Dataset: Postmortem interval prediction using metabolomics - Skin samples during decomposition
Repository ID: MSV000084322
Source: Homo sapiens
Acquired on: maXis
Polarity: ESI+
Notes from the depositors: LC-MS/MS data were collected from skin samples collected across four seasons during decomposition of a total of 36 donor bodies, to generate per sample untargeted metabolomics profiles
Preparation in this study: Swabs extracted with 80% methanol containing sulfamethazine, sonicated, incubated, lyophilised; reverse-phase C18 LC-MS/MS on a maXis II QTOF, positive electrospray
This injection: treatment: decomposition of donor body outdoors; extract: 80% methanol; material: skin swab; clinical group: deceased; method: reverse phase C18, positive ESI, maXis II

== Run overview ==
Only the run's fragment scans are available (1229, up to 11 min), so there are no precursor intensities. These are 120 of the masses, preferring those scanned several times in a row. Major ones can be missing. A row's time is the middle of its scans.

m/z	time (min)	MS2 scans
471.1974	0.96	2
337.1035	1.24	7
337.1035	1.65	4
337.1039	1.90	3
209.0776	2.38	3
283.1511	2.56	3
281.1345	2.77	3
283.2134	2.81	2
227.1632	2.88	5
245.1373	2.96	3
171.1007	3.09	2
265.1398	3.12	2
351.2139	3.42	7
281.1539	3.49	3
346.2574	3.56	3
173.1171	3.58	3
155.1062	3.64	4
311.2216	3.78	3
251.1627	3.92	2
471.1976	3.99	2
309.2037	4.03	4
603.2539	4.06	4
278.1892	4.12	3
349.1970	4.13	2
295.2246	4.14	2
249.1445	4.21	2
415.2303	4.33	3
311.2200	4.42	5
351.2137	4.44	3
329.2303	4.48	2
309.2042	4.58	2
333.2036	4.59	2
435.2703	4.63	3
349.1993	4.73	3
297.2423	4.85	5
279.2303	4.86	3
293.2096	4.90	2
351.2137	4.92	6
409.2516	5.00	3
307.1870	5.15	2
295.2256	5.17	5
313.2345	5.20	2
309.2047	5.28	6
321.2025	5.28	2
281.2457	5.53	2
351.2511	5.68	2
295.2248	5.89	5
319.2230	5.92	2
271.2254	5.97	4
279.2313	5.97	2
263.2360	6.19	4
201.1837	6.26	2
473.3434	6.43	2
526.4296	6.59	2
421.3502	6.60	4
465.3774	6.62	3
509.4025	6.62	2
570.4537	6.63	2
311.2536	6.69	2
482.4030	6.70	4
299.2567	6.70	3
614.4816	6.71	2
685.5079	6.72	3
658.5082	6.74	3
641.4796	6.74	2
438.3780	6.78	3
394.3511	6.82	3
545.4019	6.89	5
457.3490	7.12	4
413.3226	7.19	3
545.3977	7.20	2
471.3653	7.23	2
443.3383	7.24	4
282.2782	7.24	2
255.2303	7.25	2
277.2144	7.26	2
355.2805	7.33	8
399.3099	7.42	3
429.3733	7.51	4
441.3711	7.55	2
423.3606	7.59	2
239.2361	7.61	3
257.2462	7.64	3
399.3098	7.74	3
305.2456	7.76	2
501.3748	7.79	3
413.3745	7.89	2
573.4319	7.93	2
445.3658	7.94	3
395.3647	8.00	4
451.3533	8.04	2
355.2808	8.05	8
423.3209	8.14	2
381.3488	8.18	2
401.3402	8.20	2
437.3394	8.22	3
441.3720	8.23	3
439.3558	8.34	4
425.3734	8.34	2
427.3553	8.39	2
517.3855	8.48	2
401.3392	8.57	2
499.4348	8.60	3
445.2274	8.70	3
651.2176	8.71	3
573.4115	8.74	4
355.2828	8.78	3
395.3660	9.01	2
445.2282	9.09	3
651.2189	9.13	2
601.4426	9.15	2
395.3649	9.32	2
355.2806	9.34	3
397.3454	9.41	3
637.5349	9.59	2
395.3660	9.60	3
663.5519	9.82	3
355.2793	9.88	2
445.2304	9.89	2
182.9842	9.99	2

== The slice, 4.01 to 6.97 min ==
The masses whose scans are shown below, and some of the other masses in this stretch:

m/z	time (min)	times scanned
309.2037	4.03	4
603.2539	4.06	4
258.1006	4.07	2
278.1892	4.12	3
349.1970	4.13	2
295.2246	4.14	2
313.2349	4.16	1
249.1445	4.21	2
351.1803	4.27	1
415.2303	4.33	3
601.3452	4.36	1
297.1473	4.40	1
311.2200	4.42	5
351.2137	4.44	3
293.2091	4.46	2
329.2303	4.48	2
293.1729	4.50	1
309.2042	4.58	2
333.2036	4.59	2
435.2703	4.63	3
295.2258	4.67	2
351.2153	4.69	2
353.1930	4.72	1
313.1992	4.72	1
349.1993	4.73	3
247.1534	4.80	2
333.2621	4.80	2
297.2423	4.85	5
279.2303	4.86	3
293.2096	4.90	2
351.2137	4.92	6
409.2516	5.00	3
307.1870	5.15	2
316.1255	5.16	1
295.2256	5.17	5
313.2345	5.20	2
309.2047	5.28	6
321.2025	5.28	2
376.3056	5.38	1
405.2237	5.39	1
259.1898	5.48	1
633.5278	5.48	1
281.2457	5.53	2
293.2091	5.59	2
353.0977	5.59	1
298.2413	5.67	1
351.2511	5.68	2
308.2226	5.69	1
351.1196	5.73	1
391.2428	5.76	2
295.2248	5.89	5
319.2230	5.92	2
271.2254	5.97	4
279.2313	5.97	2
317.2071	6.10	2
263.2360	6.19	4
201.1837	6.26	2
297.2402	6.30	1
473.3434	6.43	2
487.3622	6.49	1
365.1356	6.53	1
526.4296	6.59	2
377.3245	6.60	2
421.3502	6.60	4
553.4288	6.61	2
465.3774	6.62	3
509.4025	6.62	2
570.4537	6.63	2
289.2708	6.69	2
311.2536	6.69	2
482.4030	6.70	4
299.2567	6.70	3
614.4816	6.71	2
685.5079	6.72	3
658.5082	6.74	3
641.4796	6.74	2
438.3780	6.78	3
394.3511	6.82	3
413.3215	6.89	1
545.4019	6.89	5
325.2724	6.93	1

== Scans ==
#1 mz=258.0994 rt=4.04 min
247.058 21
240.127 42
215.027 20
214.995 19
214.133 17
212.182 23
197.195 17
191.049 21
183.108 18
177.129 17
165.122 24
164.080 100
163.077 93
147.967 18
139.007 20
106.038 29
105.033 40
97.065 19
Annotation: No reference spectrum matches. No confident formula.

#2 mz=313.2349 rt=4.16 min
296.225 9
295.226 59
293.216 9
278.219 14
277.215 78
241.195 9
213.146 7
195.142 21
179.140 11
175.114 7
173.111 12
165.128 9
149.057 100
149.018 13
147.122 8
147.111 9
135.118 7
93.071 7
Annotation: Ion formula C18H33O4+; adduct and structure open. This scan alone may not settle the call. Some main peaks are unassigned, so the spectrum may be mixed.

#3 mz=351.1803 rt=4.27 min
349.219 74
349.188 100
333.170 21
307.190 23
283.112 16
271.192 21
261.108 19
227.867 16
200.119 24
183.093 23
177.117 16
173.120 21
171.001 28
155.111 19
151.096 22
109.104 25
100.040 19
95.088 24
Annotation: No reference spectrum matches. No confident formula. Losses from the precursor: H2O to 333.170, CO2 to 307.190.

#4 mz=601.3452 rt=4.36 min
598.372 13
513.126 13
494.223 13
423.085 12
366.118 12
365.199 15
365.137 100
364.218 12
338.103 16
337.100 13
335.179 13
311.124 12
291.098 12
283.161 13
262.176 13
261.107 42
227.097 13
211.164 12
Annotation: Best ion formula, uncertain: C38H49O6+. This scan alone may not settle the call. Some main peaks are unassigned, so the spectrum may be mixed.

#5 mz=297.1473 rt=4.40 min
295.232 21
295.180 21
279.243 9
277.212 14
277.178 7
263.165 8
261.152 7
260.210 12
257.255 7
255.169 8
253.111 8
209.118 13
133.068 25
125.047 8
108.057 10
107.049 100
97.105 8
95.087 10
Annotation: C19H21O3+; most likely C19H20O3 as [M+H]+. No structure assigned.
Annotated peaks:
- 107.049 C7H7O+ (loss of C12H14O2)
- 209.118 C12H17O3+ (loss of C7H4)

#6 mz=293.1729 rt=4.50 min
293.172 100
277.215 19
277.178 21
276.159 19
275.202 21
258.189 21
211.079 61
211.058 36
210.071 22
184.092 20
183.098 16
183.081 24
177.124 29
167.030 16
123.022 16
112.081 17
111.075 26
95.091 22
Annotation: Best ion formula, uncertain: C17H25O4+. This scan alone may not settle the call. Some main peaks are unassigned, so the spectrum may be mixed.

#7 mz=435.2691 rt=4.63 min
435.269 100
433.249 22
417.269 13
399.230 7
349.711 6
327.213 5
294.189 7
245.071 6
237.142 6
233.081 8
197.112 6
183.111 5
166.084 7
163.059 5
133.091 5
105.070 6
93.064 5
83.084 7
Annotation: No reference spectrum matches. No confident formula. By mass alone: 105.070 C8H9+, 83.084 C6H11+.

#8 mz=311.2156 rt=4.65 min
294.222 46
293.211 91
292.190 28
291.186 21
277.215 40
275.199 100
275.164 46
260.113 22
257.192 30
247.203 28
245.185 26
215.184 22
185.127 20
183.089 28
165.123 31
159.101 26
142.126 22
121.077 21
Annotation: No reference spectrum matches. No confident formula. Losses from the precursor: CH2O2 + H2O to 247.203.

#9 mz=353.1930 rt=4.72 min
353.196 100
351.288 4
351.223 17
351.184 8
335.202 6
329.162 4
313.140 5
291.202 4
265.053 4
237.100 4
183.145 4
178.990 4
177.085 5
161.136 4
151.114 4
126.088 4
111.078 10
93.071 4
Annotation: Ion formula C17H30NaO6+; adduct and structure open. This ion alone may not settle the call.

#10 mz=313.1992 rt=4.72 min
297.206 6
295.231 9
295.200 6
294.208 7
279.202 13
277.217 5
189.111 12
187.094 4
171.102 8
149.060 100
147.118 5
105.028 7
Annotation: Best ion formula, uncertain: C17H29O5+. This ion alone may not settle the call.
Annotated peaks:
- 147.118 C11H15+ (loss of C6H14O5)
- 149.060 C9H9O2+
- 171.102 C9H15O3+ (loss of C8H14O2)
- 189.111 C9H17O4+ (loss of C8H12O)

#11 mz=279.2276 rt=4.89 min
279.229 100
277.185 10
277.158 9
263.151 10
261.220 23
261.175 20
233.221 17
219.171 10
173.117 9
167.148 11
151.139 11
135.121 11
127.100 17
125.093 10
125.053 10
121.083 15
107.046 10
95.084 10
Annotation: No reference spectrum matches. No confident formula. Losses from the precursor: H2O to 261.220, CH2O2 to 233.221.

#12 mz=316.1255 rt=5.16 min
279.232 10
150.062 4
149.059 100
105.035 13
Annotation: Best ion formula, uncertain: C18H19O5+. What was isolated is the M+1 isotope of that ion.

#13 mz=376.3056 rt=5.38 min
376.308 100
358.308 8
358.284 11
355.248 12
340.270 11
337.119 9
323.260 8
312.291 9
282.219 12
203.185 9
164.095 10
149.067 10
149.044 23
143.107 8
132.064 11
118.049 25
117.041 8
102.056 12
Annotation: Ion formula C20H42NO5+; adduct and structure open. This scan alone may not settle the call.

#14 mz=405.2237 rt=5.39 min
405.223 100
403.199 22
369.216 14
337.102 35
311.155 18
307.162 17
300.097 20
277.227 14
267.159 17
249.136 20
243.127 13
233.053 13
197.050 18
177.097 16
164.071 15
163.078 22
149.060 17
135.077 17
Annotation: Best ion formula, uncertain: C21H34NaO6+. This ion alone may not settle the call. Some main peaks are unassigned, so the spectrum may be mixed.

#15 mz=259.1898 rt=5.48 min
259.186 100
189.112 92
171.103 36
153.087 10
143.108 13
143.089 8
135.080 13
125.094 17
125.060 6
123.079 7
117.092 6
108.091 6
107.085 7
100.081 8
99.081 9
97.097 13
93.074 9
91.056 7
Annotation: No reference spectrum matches. Ranked ion formulas (unconfirmed): C14H27O4+ 0.84. The first would be C14H26O4 as [M+H]+. Assuming C14H27O4+: fragments: 189.112 C9H17O4+, 171.103 C9H15O3+, 143.108 C8H15O2+, 135.080 C9H11O+, 125.060 C7H9O2+, 123.079 C8H11O+, 117.092 C6H13O2+, 107.085 C8H11+, 99.081 C6H11O+, 91.056 C7H7+.

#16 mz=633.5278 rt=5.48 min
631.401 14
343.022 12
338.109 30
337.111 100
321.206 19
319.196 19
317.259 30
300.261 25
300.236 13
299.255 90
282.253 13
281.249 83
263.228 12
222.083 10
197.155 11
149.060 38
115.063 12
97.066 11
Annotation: Ion formula C36H73O8+; adduct and structure open. This scan alone may not settle the call. Some main peaks are unassigned, so the spectrum may be mixed.

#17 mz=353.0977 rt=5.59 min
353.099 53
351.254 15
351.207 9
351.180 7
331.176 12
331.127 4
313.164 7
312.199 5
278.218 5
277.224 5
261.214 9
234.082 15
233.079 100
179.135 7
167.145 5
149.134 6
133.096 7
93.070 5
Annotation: C18H18NaO6+; most likely C18H18O6 as [M+Na]+. No structure assigned. This scan alone may not settle the call.
Chance of each structure for C18H18O6 [M+Na]+:
- 0.18 O=C(OCCOCCOC(=O)c1ccccc1O)c1ccccc1 (in silico)
- 0.82 other
Annotated peaks:
- 93.070 C7H9+
- 353.099 C18H18NaO6+ precursor

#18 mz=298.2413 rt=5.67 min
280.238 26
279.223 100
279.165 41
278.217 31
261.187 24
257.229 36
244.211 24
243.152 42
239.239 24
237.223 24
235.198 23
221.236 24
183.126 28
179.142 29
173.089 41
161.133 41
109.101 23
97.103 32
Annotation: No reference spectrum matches. No confident formula. Losses from the precursor: 3 H2O to 244.211.

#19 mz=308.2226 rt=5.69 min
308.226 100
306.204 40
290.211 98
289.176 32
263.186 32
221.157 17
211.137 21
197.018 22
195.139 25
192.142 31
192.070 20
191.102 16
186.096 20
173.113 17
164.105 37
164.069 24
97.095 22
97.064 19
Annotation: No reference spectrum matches. Ranked ion formulas (unconfirmed): C18H30NO3+ 0.83. The first would be C18H29NO3 as [M+H]+. Assuming C18H30NO3+: peaks explained: 290.211 C18H28NO2+, 195.139 C12H19O2+, 164.105 C10H14NO+, 164.069 C9H10NO2+, 97.064 C6H9O+. Losses from the precursor: H2O to 290.211.

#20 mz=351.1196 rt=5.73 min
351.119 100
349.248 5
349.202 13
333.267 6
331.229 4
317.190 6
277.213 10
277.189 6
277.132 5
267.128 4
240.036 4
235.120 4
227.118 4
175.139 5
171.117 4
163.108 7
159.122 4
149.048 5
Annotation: Best ion formula, uncertain: C19H20NaO5+. This ion alone may not settle the call.

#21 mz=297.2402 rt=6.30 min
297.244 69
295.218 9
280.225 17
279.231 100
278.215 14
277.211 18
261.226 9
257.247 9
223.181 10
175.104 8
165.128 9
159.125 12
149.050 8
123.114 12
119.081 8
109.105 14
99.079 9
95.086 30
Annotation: Best ion formula, uncertain: C18H33O3+.
Annotated peaks:
- 95.086 C7H11+
- 99.079 C6H11O+ (loss of C12H22O2)
- 165.128 C11H17O+ (loss of C7H16O2)
- 279.231 C18H31O2+ (loss of H2O)
- 297.244 C18H33O3+ precursor

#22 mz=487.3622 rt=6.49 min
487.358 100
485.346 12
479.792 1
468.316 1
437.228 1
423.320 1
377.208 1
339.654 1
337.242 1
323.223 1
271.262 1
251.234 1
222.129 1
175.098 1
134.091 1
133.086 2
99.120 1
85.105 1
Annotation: Best ion formula, uncertain: C25H52NaO7+. This ion alone may not settle the call.

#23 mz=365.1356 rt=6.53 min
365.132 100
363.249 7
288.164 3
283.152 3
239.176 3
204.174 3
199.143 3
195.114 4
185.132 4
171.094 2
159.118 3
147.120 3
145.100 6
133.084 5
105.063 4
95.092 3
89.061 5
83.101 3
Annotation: Best ion formula, uncertain: C20H22NaO5+. This ion alone may not settle the call.

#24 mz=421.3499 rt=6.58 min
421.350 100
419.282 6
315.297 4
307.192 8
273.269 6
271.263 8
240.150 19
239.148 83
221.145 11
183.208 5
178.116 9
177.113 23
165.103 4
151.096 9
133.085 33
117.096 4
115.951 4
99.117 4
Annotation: C23H49O6+; most likely C23H48O6 as [M+H]+. No structure assigned. This scan alone may not settle the call.
Annotated peaks:
- 99.117 C7H15+
- 151.096 C6H15O4+
- 239.148 C10H23O6+ (loss of C13H26)
- 271.263 C17H35O2+ (loss of C6H14O4)
- 421.350 C23H49O6+ precursor

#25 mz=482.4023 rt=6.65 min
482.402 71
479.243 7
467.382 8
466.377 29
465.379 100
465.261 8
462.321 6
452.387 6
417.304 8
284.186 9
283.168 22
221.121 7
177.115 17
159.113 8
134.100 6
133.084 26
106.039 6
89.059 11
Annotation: Ion formula C25H56NO7+; adduct and structure open. Class: Organooxygen compounds. This scan alone may not settle the call.
Annotated peaks:
- 465.379 C25H53O7+ (loss of NH3)
- 466.377 C24H52NO7+ (loss of CH4)
- 482.402 C25H56NO7+ precursor

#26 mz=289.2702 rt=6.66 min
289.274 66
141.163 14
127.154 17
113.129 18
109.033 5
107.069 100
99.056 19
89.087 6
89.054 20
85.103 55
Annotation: Best ion formula, uncertain: C17H37O3+. This scan alone may not settle the call.

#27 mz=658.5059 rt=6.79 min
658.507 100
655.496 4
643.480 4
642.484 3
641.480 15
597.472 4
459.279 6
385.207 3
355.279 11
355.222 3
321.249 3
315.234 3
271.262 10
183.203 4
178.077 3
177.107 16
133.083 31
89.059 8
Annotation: Best ion formula, uncertain: C33H72NO11+. This scan alone may not settle the call.

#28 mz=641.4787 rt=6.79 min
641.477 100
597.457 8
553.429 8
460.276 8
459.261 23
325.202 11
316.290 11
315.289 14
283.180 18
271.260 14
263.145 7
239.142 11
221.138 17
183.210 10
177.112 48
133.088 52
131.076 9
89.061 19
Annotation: Best ion formula, uncertain: C33H69O11+. This scan alone may not settle the call.

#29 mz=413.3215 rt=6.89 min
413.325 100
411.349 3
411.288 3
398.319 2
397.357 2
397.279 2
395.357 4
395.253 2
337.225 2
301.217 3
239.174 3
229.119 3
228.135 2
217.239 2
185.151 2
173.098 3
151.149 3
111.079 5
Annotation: Best ion formula, uncertain: C24H45O5+. This scan alone may not settle the call.

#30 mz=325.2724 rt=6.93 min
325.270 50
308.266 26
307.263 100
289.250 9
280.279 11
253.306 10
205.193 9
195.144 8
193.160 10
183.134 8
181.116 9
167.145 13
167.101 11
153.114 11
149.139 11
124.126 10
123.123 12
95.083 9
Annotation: C20H37O3+; most likely C20H36O3 as [M+H]+. No structure assigned.
Chance of each structure for C20H36O3 [M+H]+:
- 0.43 CC(CCC1C(C)(O)CCC2C(C)(C)CCCC21C)CC(=O)O
- 0.57 other
Annotated peaks:
- 193.160 C13H21O+ (loss of C7H16O2)
- 289.250 C20H33O+ (loss of 2 H2O)
- 307.263 C20H35O2+ (loss of H2O)
- 325.270 C20H37O3+ precursor

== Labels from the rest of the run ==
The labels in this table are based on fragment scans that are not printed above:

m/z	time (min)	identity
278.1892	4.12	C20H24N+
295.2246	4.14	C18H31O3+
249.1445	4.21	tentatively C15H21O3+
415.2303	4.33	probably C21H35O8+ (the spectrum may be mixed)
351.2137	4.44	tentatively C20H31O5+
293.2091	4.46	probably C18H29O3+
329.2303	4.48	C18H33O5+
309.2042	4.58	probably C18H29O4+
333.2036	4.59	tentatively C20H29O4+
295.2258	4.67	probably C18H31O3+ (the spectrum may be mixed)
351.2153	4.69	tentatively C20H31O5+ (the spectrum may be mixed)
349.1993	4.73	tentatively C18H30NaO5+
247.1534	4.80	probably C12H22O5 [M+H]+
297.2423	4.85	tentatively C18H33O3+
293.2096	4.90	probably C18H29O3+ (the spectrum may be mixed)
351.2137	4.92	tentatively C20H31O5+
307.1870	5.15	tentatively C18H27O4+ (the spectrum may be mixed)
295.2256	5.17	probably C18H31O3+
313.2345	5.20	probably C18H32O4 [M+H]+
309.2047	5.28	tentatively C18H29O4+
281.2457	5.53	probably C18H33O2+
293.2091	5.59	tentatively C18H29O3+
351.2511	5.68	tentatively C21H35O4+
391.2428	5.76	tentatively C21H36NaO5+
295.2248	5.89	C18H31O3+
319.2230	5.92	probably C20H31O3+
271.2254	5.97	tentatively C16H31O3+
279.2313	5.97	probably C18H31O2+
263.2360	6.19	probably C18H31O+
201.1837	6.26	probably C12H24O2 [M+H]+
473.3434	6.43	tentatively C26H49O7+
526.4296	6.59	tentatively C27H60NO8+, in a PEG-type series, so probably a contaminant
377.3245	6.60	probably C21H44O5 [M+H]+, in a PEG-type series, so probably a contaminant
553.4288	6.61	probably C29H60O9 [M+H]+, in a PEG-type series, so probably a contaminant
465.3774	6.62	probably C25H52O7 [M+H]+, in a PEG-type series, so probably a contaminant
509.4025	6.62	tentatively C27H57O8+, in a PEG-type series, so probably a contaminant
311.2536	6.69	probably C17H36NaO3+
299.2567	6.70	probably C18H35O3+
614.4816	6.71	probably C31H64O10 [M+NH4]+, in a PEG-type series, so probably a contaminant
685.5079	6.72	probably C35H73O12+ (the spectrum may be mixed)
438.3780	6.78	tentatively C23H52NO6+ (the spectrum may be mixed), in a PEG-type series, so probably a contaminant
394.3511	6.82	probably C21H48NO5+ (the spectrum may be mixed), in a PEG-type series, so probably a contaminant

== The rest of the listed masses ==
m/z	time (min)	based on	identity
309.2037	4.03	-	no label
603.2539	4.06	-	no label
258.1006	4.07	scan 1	no label
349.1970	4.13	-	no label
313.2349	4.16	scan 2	probably C18H33O4+ (the spectrum may be mixed)
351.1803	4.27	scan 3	no label
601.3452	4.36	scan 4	tentatively C38H49O6+ (the spectrum may be mixed)
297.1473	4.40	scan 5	probably C19H20O3 [M+H]+
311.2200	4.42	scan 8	no label
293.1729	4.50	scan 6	tentatively C17H25O4+ (the spectrum may be mixed)
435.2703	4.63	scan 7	no label
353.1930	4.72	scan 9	probably C17H30NaO6+
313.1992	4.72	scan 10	tentatively C17H29O5+
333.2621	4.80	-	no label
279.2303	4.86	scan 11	no label
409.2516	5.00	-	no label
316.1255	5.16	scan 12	perhaps an isotope peak of C18H19O5+
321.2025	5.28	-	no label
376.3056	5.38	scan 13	probably C20H42NO5+
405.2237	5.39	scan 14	tentatively C21H34NaO6+ (the spectrum may be mixed)
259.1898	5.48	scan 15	no label
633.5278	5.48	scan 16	probably C36H73O8+ (the spectrum may be mixed)
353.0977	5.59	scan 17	probably C18H18O6 [M+Na]+
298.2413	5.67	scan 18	no label
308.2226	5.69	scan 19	no label
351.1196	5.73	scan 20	tentatively C19H20NaO5+
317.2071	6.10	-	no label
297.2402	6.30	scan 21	tentatively C18H33O3+
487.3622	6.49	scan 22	tentatively C25H52NaO7+
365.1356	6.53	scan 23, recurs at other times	tentatively C20H22NaO5+ (perhaps background, or a peak's tail)
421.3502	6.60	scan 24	probably C23H48O6 [M+H]+, in a PEG-type series, so probably a contaminant
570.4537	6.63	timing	probably [M+NH4]+ of the molecule that gives 553.4288 (C29H60O9), in a PEG-type series, so probably a contaminant
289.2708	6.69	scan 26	tentatively C17H37O3+, in a PEG-type series, so probably a contaminant
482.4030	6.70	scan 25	probably C25H56NO7+, in a PEG-type series, so probably a contaminant
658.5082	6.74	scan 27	tentatively C33H72NO11+, in a PEG-type series, so probably a contaminant
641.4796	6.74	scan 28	tentatively C33H69O11+
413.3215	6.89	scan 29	tentatively C24H45O5+
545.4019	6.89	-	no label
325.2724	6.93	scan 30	probably C20H36O3 [M+H]+

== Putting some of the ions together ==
- At 6.61 min, 2 masses probably come from one molecule, C29H60O9, in a PEG-type series, so probably a contaminant: 553.4288 [M+H]+ and 570.4537 [M+NH4]+.